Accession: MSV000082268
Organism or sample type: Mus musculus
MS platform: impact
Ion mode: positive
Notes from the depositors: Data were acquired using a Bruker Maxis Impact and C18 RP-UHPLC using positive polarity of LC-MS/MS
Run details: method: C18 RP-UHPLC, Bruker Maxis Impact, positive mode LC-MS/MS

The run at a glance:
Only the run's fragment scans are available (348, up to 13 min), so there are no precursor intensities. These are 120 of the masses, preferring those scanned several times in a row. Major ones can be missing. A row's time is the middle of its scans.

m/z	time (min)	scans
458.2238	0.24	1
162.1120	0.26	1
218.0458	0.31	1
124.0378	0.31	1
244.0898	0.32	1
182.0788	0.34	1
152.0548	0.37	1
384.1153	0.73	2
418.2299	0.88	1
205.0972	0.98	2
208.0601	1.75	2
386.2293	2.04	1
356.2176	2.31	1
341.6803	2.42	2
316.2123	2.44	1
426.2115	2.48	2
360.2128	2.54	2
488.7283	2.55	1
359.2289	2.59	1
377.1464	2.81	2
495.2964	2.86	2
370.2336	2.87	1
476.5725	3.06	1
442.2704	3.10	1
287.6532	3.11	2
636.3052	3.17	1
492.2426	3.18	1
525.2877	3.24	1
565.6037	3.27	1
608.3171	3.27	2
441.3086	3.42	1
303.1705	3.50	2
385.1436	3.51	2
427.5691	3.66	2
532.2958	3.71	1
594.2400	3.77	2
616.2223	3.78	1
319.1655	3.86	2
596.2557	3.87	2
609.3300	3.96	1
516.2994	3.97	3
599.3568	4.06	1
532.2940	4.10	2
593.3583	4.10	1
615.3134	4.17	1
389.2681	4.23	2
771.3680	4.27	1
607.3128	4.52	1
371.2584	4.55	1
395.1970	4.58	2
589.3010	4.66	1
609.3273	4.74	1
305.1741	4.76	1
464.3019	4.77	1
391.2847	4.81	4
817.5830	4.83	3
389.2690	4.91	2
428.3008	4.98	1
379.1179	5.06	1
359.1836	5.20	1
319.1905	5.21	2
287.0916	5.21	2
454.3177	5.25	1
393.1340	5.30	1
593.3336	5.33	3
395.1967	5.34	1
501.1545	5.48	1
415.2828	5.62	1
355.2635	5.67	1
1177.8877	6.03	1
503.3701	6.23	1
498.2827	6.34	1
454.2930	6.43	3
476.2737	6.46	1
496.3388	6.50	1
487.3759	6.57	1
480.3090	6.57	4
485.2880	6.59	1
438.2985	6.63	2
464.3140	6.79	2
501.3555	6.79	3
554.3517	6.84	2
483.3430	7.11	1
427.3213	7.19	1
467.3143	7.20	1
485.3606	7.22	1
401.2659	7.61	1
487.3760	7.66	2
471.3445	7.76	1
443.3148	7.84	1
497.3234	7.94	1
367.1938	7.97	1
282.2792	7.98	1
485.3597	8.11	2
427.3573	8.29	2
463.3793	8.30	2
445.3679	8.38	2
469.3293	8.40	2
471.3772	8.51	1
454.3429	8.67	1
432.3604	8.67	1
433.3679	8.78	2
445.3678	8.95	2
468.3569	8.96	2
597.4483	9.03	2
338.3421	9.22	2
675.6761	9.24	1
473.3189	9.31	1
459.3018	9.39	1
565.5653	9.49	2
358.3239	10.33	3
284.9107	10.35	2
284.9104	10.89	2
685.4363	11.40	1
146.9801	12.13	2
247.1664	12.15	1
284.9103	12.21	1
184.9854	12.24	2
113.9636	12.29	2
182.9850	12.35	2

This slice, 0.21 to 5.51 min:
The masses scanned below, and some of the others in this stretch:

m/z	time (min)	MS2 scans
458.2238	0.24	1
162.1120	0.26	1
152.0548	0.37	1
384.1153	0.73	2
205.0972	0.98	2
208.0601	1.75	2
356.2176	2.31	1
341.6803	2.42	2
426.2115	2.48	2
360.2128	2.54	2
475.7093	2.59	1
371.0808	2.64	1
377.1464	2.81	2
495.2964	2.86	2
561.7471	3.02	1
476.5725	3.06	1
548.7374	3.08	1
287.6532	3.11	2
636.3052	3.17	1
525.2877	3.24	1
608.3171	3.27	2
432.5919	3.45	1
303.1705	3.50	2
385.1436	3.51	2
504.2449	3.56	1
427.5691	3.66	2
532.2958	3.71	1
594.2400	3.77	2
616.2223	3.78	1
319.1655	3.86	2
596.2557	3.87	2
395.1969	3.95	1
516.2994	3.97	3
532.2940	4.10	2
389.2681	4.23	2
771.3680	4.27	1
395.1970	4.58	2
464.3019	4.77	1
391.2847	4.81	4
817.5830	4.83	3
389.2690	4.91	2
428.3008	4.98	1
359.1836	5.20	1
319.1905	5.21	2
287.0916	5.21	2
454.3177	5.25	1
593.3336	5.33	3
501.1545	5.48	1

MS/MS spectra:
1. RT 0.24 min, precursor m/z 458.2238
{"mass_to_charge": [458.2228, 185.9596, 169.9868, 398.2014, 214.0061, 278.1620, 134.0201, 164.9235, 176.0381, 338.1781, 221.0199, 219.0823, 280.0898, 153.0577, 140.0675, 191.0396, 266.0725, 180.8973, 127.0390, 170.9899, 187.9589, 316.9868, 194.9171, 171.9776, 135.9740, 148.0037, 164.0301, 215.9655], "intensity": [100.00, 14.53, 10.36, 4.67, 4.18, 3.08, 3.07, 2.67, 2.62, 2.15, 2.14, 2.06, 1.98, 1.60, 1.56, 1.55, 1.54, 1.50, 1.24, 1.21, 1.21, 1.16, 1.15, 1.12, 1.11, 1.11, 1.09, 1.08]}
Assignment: Losses from the precursor: C2H4O2 to 398.2014. Small ions: 127.0390 C6H7O3+. Formula: undetermined. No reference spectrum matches.

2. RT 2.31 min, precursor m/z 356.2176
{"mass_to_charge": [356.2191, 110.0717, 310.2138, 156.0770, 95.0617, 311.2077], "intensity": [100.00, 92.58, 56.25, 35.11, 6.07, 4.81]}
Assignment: Ion C17H30N3O5+, likely [M+H]+ of C17H29N3O5; structure open. Confidence 0.75. Class: Carboxylic acids and derivatives. This scan alone may not settle the call.
Peak assignments:
110.0717 C5H8N3+
156.0770 C6H10N3O2+
356.2191 C17H30N3O5+ (precursor)

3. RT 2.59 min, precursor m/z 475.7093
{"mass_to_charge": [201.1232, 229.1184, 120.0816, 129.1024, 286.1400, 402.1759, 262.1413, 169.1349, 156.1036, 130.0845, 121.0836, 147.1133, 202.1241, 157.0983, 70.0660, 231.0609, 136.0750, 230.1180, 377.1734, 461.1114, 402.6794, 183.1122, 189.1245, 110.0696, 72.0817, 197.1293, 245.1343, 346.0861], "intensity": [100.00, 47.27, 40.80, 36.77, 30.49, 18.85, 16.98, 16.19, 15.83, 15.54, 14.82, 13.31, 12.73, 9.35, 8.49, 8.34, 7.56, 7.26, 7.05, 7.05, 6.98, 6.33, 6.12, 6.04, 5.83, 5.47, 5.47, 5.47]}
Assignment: Small ions: 147.1133 C6H15N2O2+, 129.1024 C6H13N2O+. Formula: undetermined. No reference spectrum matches.

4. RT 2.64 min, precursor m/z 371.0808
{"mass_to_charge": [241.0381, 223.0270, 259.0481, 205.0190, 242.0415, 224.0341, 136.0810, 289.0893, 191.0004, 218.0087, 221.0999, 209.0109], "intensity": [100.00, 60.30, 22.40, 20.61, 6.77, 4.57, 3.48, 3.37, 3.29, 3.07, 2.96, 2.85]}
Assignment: Reads as metal adduct ion. Confidence 0.79.

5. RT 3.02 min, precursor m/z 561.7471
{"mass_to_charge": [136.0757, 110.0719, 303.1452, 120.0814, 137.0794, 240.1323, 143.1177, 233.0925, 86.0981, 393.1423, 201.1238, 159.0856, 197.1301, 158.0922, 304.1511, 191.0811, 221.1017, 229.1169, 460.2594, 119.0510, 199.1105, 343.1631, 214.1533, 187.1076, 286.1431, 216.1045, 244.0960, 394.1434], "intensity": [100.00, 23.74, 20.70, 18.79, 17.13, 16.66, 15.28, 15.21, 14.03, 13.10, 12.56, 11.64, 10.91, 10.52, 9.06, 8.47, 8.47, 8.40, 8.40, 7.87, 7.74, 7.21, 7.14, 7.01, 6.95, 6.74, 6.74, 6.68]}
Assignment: Small ions: 158.0922 C6H12N3O2+, 143.1177 C7H15N2O+, 136.0757 C8H10NO+. Formula: undetermined. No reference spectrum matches.

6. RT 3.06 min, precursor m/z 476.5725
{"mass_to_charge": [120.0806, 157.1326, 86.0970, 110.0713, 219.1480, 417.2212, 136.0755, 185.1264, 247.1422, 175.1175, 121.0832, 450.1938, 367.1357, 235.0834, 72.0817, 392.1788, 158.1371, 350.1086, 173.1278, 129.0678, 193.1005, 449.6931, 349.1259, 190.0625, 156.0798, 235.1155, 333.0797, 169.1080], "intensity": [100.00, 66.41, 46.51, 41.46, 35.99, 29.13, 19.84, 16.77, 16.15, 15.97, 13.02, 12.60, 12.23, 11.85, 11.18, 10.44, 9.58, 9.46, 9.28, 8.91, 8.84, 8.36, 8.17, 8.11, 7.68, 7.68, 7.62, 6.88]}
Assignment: Small ions: 169.1080 C7H13N4O+, 136.0755 C8H10NO+, 120.0806 C8H10N+, 110.0713 C5H8N3+, 86.0970 C5H12N+. Formula: undetermined. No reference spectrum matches.

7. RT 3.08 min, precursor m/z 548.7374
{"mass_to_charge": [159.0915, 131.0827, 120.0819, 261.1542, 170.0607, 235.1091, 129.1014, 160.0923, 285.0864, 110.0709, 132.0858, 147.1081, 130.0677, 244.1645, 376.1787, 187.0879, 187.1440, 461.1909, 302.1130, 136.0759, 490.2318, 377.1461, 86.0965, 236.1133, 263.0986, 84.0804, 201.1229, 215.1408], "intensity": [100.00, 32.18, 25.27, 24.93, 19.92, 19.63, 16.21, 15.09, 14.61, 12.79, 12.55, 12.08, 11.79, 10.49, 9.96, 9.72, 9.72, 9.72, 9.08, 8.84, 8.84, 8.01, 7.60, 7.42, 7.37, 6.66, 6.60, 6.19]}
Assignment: Small ions: 159.0915 C10H11N2+, 136.0759 C8H10NO+, 110.0709 C5H8N3+, 86.0965 C5H12N+, 84.0804 C5H10N+. Formula: undetermined. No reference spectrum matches.

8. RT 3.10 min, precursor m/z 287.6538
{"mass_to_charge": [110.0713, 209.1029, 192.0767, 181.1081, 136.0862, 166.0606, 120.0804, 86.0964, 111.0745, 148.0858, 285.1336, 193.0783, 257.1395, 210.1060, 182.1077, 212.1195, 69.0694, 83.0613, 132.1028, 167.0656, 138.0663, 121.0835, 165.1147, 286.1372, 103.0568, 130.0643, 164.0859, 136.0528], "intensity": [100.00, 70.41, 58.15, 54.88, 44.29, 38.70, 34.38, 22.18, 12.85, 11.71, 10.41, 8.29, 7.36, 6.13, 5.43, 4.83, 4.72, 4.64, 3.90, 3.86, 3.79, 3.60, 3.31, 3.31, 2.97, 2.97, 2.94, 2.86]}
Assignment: Small ions: 86.0964 C5H12N+. Formula: undetermined. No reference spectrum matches.

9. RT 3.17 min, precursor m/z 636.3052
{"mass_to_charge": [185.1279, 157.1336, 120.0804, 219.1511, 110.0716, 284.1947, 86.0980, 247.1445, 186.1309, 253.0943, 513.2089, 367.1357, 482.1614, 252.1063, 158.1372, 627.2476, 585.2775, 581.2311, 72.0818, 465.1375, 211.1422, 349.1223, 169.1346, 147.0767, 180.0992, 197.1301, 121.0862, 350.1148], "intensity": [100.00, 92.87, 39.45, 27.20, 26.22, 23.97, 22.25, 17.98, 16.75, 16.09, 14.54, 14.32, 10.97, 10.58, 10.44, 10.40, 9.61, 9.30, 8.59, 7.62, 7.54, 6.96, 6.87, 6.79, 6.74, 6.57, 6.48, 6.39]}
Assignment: Small ions: 157.1336 C8H17N2O+, 147.0767 C5H11N2O3+, 120.0804 C8H10N+, 110.0716 C5H8N3+. Formula: undetermined. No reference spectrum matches.

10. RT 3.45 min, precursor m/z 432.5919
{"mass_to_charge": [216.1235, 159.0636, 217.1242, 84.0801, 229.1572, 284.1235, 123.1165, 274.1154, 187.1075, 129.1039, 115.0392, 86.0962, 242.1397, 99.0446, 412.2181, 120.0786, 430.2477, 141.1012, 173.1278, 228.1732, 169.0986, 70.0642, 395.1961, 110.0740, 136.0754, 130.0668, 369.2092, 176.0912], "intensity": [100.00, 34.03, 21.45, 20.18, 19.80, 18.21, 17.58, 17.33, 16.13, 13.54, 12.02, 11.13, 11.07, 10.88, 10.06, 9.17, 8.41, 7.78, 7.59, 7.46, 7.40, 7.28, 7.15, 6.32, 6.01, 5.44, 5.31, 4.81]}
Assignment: Small ions: 136.0754 C8H10NO+, 123.1165 C9H15+, 115.0392 C5H7O3+, 99.0446 C5H7O2+, 86.0962 C5H12N+. Formula: undetermined. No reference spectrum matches.

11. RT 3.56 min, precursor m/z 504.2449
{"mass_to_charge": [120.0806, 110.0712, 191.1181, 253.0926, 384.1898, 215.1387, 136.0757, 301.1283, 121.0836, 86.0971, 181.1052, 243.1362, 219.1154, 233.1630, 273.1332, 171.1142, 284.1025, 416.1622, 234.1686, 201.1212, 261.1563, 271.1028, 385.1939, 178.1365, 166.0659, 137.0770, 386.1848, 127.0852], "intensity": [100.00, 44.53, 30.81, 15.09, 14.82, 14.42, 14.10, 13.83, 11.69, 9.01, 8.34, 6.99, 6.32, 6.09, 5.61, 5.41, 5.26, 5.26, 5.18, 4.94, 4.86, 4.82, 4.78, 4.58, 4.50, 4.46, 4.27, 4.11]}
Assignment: Ion formula probably C24H34N5O7+. The call may need more than this one scan. Confidence 0.55.
Peak assignments:
86.0971 C5H12N+
110.0712 C5H8N3+
120.0806 C8H10N+
136.0757 C8H10NO+
166.0659 C12H8N+
191.1181 C11H15N2O+
215.1387 C10H19N2O3+
253.0926 C10H13N4O4+
261.1563 C10H21N4O4+
271.1028 C10H15N4O5+
273.1332 C13H21O6+
284.1025 C15H14N3O3+
384.1898 C18H28N2O7+•

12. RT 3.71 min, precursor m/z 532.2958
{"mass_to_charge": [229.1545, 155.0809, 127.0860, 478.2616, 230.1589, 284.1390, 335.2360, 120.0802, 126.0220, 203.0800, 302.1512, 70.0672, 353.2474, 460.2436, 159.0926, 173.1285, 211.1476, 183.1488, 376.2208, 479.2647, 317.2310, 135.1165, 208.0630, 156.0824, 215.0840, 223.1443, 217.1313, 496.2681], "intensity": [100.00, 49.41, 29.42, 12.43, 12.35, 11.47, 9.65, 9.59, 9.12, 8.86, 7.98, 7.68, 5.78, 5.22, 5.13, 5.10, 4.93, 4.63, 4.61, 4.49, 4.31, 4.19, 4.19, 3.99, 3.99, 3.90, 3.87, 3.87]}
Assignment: Composition C26H46NO8S+; not identified further. This scan alone may not settle the call. Some main peaks are unassigned, so the spectrum may be mixed.

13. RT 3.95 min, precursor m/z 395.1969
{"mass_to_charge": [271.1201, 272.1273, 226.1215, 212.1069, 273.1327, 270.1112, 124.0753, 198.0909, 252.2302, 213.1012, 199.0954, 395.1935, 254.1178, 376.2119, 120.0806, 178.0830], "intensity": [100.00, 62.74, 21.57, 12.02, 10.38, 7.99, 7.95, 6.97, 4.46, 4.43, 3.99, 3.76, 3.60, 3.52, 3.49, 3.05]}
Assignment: Ion formula probably C23H27N2O4+. Confidence 0.81.
Peak assignments:
124.0753 C7H10NO+
198.0909 C13H12NO+ (C10H15NO3 lost)
212.1069 C14H14NO+ (C9H13NO3 lost)
213.1012 C13H13N2O+ (C10H14O3 lost)
271.1201 C16H17NO3+•
272.1273 C16H18NO3+ (C7H9NO lost)
395.1935 C23H27N2O4+ (precursor)

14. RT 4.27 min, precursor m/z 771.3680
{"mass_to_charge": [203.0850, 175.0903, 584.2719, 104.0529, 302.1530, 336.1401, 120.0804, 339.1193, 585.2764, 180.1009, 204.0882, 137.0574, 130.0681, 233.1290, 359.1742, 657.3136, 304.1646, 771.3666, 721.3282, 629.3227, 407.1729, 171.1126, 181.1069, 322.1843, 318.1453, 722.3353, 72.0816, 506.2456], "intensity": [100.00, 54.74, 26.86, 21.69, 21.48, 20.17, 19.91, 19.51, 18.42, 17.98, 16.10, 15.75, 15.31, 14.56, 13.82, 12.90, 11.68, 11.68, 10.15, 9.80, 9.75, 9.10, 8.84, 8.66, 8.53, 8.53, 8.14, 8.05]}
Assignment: Ion formula probably C36H51N8O11+. Confidence 0.56.
Peak assignments:
72.0816 C4H10N+
120.0804 C8H10N+
171.1126 C8H15N2O2+
203.0850 C16H11+
233.1290 C13H17N2O2+
302.1530 C21H20NO+
304.1646 C16H22N3O3+
506.2456 C20H36N5O10+
584.2719 C29H38N5O8+ (C7H13N3O3 lost)
629.3227 C26H45N8O10+ (C10H6O lost)
721.3282 C35H45N8O9+
771.3666 C36H51N8O11+ (precursor)

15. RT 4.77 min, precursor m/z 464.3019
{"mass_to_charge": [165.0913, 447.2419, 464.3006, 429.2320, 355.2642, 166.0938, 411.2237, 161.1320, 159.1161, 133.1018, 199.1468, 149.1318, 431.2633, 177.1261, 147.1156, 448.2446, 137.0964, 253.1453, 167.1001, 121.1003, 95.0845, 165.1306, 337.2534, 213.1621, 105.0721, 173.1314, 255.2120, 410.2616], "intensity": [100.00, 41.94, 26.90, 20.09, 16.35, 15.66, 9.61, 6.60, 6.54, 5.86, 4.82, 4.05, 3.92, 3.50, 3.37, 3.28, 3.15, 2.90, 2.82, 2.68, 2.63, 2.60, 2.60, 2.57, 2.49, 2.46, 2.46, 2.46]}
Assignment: Small ions: 165.0913 C10H13O2+, 161.1320 C12H17+, 159.1161 C12H15+, 133.1018 C10H13+. Formula: undetermined. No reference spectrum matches.

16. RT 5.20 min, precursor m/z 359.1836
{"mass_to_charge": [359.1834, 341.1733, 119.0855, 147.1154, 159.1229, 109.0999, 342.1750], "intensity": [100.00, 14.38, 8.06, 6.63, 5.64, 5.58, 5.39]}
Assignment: Composition C19H28NaO5+; not identified further.

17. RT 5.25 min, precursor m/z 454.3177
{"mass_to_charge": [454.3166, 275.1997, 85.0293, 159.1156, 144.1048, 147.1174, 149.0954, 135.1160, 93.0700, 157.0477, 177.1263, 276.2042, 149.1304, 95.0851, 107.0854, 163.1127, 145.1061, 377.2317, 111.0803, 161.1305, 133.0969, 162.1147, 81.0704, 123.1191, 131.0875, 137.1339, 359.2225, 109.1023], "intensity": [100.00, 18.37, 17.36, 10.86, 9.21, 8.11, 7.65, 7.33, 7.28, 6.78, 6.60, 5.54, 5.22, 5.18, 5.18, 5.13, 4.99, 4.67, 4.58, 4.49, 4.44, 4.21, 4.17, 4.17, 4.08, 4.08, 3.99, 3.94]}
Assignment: Small ions: 147.1174 C11H15+, 133.0969 C5H13N2O2+, 111.0803 C7H11O+, 107.0854 C8H11+, 95.0851 C7H11+, 93.0700 C7H9+, 81.0704 C6H9+. Formula: undetermined. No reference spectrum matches.

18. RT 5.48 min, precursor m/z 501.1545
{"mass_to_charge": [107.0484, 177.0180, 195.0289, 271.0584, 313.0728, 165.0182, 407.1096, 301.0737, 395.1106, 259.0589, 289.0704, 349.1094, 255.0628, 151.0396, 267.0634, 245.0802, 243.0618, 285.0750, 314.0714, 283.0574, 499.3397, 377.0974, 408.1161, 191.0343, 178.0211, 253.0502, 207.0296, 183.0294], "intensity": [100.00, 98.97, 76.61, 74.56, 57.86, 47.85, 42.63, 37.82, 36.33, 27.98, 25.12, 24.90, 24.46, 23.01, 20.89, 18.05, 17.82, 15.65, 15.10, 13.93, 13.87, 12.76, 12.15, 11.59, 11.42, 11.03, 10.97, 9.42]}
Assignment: Ion C29H25O8+, likely [M+H]+ of C29H24O8; structure open.

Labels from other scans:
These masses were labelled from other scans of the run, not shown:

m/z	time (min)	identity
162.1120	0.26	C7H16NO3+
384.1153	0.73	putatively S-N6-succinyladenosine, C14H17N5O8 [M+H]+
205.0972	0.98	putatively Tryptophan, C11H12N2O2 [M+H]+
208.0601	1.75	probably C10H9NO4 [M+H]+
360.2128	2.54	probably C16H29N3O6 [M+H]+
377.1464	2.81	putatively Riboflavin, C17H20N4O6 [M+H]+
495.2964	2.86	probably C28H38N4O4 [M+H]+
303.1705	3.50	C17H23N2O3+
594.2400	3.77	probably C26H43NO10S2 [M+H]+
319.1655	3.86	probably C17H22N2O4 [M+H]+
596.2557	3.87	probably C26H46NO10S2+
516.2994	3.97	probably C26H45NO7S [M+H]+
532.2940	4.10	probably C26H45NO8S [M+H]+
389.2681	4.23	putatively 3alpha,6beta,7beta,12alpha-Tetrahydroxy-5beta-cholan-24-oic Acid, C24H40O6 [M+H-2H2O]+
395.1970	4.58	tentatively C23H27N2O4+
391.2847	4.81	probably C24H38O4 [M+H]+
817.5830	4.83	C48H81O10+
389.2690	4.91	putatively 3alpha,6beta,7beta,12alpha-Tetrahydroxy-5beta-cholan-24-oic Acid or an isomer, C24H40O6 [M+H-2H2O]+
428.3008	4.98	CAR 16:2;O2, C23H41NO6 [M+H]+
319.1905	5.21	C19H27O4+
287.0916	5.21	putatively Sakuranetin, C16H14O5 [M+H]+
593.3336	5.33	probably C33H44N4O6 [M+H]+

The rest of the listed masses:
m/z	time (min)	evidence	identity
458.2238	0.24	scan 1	unknown
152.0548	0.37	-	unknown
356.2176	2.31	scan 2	probably C17H29N3O5 [M+H]+
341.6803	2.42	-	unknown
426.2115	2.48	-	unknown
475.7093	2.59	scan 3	unknown
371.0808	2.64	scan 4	probably a metal adduct ion
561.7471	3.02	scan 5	unknown
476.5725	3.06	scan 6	unknown
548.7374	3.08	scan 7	unknown
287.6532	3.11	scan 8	unknown
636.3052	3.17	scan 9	unknown
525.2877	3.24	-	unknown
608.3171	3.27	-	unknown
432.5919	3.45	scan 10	unknown
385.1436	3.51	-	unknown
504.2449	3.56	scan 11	tentatively C24H34N5O7+
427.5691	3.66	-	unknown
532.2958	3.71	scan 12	probably C26H46NO8S+ (the spectrum may be mixed)
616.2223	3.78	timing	probably [M+Na]+ of the molecule that gives 594.2400 (C26H43NO10S2)
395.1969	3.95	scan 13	tentatively C23H27N2O4+
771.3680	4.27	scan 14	tentatively C36H51N8O11+
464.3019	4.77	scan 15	unknown
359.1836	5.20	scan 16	probably C19H28NaO5+
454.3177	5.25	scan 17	unknown
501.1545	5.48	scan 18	probably C29H24O8 [M+H]+

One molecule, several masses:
- At 3.77 min, 2 masses probably come from one molecule, C26H43NO10S2: 594.2400 [M+H]+ and 616.2223 [M+Na]+.